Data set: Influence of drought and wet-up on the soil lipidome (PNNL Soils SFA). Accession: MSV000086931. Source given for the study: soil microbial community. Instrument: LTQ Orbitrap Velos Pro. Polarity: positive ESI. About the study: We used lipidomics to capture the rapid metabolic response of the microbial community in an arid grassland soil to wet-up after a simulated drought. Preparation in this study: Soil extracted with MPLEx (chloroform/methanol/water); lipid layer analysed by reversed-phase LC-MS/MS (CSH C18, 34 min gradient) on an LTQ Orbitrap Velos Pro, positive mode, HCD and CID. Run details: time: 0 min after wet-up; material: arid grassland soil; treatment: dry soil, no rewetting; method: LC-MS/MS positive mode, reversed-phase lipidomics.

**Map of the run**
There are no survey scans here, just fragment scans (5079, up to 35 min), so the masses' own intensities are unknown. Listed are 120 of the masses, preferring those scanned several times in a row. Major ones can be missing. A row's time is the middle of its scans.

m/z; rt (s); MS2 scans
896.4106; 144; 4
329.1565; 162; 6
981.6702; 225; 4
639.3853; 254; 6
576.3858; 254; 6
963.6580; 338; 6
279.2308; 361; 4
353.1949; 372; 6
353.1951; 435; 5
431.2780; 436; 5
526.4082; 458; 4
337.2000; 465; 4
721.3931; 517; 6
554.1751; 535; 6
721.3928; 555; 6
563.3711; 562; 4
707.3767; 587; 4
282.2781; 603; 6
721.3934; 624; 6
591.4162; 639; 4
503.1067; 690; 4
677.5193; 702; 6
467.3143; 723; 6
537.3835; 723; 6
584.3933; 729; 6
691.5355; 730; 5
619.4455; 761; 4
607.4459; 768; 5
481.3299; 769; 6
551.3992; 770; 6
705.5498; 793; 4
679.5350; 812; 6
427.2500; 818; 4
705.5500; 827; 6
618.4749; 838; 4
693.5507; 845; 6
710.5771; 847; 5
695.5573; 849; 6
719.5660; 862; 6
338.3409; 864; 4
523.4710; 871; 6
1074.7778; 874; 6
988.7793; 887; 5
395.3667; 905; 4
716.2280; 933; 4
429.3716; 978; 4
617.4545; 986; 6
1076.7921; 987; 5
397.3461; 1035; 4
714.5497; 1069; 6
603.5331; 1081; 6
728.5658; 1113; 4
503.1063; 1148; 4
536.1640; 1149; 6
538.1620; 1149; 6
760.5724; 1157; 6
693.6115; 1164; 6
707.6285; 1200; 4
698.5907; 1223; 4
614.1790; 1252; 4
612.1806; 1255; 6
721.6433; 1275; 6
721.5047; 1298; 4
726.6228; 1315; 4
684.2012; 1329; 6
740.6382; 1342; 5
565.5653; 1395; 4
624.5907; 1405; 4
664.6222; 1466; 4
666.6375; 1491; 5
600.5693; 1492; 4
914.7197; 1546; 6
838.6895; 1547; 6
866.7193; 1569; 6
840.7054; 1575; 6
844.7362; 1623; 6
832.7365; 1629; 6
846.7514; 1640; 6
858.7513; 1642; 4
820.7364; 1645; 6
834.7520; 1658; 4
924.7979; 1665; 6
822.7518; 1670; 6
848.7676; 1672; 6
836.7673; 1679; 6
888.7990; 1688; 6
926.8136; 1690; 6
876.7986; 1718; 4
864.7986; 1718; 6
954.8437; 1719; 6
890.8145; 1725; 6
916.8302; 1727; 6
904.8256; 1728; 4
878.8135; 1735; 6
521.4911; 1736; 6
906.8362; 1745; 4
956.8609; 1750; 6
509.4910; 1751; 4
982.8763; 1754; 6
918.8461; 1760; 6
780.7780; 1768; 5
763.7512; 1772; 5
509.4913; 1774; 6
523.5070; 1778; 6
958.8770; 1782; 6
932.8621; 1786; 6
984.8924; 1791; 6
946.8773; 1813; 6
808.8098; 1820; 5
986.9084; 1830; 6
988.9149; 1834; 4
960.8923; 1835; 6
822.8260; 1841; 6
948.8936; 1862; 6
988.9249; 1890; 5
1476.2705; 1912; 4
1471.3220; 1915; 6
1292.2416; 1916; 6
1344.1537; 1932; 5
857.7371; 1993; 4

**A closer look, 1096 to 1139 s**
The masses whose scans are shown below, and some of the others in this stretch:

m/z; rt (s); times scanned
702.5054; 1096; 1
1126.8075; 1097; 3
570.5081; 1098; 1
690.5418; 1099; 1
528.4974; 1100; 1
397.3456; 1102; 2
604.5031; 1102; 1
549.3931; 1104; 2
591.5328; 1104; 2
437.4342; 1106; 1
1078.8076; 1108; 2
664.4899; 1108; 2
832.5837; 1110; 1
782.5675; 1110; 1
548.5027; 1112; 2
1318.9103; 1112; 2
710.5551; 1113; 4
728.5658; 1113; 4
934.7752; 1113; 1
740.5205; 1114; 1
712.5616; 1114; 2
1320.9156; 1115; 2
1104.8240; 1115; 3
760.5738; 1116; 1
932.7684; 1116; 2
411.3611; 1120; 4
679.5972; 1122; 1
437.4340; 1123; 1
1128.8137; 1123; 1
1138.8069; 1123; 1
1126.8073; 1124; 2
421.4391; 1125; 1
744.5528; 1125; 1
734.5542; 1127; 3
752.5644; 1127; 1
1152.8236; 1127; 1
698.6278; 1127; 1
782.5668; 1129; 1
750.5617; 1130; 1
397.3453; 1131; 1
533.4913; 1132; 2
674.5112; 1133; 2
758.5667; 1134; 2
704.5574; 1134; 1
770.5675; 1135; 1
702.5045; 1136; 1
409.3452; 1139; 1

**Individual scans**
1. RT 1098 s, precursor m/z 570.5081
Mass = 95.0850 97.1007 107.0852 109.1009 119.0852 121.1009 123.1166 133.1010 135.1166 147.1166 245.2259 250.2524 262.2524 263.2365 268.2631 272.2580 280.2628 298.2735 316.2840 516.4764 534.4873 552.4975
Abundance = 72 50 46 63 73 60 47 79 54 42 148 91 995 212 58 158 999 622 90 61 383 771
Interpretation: Losses from the precursor: H2O to 552.4975, 2 H2O to 534.4873. Likely formula C34H67NO5 ([M+H]+, ion C34H68NO5+). (p = 0.97)

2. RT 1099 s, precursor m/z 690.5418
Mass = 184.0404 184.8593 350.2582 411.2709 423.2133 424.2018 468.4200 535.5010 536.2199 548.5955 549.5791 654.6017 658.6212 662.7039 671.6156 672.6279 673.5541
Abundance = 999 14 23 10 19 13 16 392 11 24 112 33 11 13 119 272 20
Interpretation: Ion formula probably C38H77NO7P+. This scan alone may not settle the call.

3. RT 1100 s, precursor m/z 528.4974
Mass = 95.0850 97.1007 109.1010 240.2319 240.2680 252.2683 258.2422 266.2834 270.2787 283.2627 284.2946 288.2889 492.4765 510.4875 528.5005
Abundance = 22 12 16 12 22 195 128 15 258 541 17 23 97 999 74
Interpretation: Losses from the precursor: H2O to 510.4875. A weak lead: Cer 32:0;O3, C32H65NO4, [M+H]+. (p = 0.62)

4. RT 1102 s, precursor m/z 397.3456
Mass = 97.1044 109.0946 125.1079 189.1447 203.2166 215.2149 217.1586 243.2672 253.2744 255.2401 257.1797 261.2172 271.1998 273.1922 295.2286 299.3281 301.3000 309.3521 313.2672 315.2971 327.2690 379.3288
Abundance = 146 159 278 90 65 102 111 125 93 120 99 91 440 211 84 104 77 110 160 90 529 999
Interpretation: Ion formula probably C28H45O+. Much of the strong signal is not assigned to this ion.

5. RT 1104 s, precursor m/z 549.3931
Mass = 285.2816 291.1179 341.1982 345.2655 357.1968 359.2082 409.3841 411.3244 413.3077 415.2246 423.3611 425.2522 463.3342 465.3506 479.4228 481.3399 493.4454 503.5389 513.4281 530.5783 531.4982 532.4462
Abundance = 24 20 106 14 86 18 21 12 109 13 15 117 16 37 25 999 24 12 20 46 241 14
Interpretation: Ion formula probably C36H53O4+. This scan alone may not settle the call. Much of the strong signal is not assigned to this ion.

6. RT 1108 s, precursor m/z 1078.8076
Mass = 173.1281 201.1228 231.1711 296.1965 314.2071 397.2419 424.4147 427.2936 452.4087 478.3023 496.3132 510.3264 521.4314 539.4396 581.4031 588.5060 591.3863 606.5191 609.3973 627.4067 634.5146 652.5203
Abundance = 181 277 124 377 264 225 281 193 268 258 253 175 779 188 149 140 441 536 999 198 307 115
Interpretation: Fragments with one fitting formula: 173.1281 C8H17N2O2+. No formula scored well. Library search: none.

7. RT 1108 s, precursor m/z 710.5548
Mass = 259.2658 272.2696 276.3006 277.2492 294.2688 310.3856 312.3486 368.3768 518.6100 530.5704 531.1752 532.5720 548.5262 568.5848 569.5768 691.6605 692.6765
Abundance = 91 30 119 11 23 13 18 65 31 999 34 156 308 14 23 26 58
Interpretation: Ion formula probably C41H76NO8+. This scan alone may not settle the call.

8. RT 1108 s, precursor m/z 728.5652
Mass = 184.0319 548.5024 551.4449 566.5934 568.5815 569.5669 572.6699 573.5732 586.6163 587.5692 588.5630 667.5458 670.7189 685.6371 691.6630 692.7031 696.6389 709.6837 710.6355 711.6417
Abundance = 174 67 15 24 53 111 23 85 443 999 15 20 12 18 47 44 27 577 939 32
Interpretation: Ion formula probably C41H78NO9+. This scan alone may not settle the call. Much of the strong signal is not assigned to this ion.

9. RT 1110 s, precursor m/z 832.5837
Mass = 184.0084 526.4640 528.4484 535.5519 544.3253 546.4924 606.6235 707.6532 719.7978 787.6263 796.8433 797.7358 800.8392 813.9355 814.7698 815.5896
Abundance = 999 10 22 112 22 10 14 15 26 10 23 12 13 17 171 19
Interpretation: Ion formula probably C48H83NO8P+. This scan alone may not settle the call.

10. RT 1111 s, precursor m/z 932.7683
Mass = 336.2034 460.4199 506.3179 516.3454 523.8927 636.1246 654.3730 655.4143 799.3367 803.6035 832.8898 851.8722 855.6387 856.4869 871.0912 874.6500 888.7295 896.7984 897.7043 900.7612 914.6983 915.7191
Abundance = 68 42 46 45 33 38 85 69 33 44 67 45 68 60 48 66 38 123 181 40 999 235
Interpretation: Ion formula probably C60H102NO6+. Much of the strong signal is not assigned to this ion.

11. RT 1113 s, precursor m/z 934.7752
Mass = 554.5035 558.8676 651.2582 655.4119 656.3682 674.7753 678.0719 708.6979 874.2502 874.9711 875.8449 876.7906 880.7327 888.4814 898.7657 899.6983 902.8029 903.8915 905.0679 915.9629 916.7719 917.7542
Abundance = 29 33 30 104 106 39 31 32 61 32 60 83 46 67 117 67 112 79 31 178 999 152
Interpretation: Ion formula probably C60H102NO6+. What was isolated is the M+2 isotope of that ion.

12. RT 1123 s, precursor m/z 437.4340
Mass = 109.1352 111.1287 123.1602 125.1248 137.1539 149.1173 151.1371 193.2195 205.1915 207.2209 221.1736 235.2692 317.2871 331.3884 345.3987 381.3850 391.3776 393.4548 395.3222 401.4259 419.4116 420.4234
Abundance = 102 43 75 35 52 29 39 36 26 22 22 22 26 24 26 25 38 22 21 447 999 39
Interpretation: The ion is C29H57O2+. This scan alone may not settle the call.

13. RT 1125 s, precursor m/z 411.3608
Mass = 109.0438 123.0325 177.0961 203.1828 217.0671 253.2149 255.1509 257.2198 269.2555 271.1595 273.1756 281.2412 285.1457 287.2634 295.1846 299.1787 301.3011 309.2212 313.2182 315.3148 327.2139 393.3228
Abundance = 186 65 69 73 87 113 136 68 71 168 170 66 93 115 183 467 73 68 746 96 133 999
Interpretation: The ion is C29H47O+. This scan alone may not settle the call. Much of the strong signal is not assigned to this ion.

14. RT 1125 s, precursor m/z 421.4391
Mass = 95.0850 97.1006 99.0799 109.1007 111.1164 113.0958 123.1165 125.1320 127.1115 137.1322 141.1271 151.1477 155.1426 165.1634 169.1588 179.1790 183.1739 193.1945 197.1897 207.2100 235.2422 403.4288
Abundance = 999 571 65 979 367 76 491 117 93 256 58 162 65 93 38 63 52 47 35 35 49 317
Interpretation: Losses from the precursor: H2O to 403.4288. Likely formula C29H56O ([M+H]+, ion C29H57O+). (p = 0.80).
Chance of each structure for C29H56O [M+H]+: 18% nonacos-10-en-2-one, CCCCCCCCCCCCCCCCCCC=CCCCCCCCC(C)=O | 82% none of these

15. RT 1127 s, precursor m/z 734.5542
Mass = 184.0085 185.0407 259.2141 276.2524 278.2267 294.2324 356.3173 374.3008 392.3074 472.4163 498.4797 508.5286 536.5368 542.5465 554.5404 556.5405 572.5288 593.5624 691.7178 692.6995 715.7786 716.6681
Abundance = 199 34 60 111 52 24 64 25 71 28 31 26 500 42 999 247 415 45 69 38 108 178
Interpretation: A weak lead: HexCer 37:5;O2, C43H75NO8, [M+H]+. This scan alone may not settle the call. (p = 0.61)

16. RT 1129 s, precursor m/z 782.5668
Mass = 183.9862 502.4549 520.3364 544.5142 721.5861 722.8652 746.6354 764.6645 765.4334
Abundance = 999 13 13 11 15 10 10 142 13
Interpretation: Ion formula probably C44H81NO8P+.

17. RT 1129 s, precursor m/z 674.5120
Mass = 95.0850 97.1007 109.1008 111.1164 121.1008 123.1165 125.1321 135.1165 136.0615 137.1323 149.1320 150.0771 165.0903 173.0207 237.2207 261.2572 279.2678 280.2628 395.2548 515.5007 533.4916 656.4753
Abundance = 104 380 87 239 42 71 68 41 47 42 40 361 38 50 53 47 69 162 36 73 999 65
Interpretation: Likely formula C37H72NO7P ([M+H]+, ion C37H73NO7P+). (p = 0.80) Class: Glycerophospholipids.

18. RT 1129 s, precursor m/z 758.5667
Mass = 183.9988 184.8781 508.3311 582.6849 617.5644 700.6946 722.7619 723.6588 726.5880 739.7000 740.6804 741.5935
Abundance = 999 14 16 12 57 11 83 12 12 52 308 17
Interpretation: Ion formula probably C42H81NO8P+. This scan alone may not settle the call.

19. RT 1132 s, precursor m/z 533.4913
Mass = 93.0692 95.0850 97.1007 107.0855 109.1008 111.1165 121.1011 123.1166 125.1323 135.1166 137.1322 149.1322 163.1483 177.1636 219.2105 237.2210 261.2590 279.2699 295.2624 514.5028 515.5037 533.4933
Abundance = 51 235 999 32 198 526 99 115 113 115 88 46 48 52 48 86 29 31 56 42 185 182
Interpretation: Ion formula probably C35H65O3+. (p = 0.71)

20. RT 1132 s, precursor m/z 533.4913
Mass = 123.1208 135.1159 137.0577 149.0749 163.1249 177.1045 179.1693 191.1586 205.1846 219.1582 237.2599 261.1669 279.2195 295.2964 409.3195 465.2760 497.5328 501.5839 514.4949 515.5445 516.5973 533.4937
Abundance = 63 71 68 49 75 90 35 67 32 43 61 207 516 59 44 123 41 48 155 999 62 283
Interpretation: Ion formula probably C35H65O3+. This scan alone may not settle the call. Much of the strong signal is not assigned to this ion.

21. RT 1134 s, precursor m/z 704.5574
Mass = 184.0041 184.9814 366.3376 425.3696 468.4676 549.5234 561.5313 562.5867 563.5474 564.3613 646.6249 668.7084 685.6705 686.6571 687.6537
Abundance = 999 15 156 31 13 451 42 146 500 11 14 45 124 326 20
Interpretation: Ion formula probably C39H79NO7P+. This scan alone may not settle the call.

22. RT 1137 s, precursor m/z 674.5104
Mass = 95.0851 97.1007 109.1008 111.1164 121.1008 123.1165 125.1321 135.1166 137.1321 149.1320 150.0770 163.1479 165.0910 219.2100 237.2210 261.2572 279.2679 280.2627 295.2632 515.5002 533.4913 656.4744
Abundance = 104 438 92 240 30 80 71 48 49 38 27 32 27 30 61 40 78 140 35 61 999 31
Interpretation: Losses from the precursor: C2H8NO4P to 533.4913. Likely formula C37H72NO7P ([M+H]+, ion C37H73NO7P+). (p = 0.80) Class: Glycerophospholipids.

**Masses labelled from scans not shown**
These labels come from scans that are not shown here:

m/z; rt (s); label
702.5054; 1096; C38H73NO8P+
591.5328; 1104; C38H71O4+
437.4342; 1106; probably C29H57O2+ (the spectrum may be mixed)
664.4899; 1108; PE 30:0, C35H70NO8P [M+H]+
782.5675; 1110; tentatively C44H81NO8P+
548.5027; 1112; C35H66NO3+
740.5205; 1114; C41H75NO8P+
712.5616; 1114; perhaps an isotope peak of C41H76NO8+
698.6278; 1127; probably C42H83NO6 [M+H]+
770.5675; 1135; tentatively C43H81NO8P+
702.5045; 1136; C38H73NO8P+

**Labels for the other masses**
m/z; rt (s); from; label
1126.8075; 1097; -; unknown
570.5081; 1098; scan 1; probably C34H67NO5 [M+H]+
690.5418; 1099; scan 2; tentatively C38H77NO7P+
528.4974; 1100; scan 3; tentatively Cer 32:0;O3, C32H65NO4 [M+H]+
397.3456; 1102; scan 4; tentatively C28H45O+ (the spectrum may be mixed)
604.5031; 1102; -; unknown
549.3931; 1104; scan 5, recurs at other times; tentatively C36H53O4+ (the spectrum may be mixed) (perhaps background, or a peak's tail)
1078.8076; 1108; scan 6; unknown
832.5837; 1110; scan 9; tentatively C48H83NO8P+
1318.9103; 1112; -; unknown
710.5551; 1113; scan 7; tentatively C41H76NO8+
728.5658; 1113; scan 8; tentatively C41H78NO9+ (the spectrum may be mixed)
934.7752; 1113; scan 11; perhaps an isotope peak of C60H102NO6+
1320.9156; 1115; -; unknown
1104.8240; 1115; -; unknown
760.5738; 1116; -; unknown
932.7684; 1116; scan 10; tentatively C60H102NO6+ (the spectrum may be mixed)
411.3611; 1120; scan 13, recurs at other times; probably C29H47O+ (the spectrum may be mixed) (perhaps background, or a peak's tail)
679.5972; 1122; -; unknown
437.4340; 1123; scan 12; probably C29H57O2+
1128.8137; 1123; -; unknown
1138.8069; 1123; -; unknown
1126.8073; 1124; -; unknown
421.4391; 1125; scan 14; probably C29H56O [M+H]+
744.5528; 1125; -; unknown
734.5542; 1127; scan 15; tentatively HexCer 37:5;O2, C43H75NO8 [M+H]+
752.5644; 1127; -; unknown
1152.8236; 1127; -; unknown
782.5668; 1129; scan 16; tentatively C44H81NO8P+
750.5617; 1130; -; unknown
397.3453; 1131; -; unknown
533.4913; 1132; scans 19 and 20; tentatively C35H65O3+
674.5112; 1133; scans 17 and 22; probably C37H72NO7P [M+H]+
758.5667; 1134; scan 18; tentatively C42H81NO8P+
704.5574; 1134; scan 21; tentatively C39H79NO7P+
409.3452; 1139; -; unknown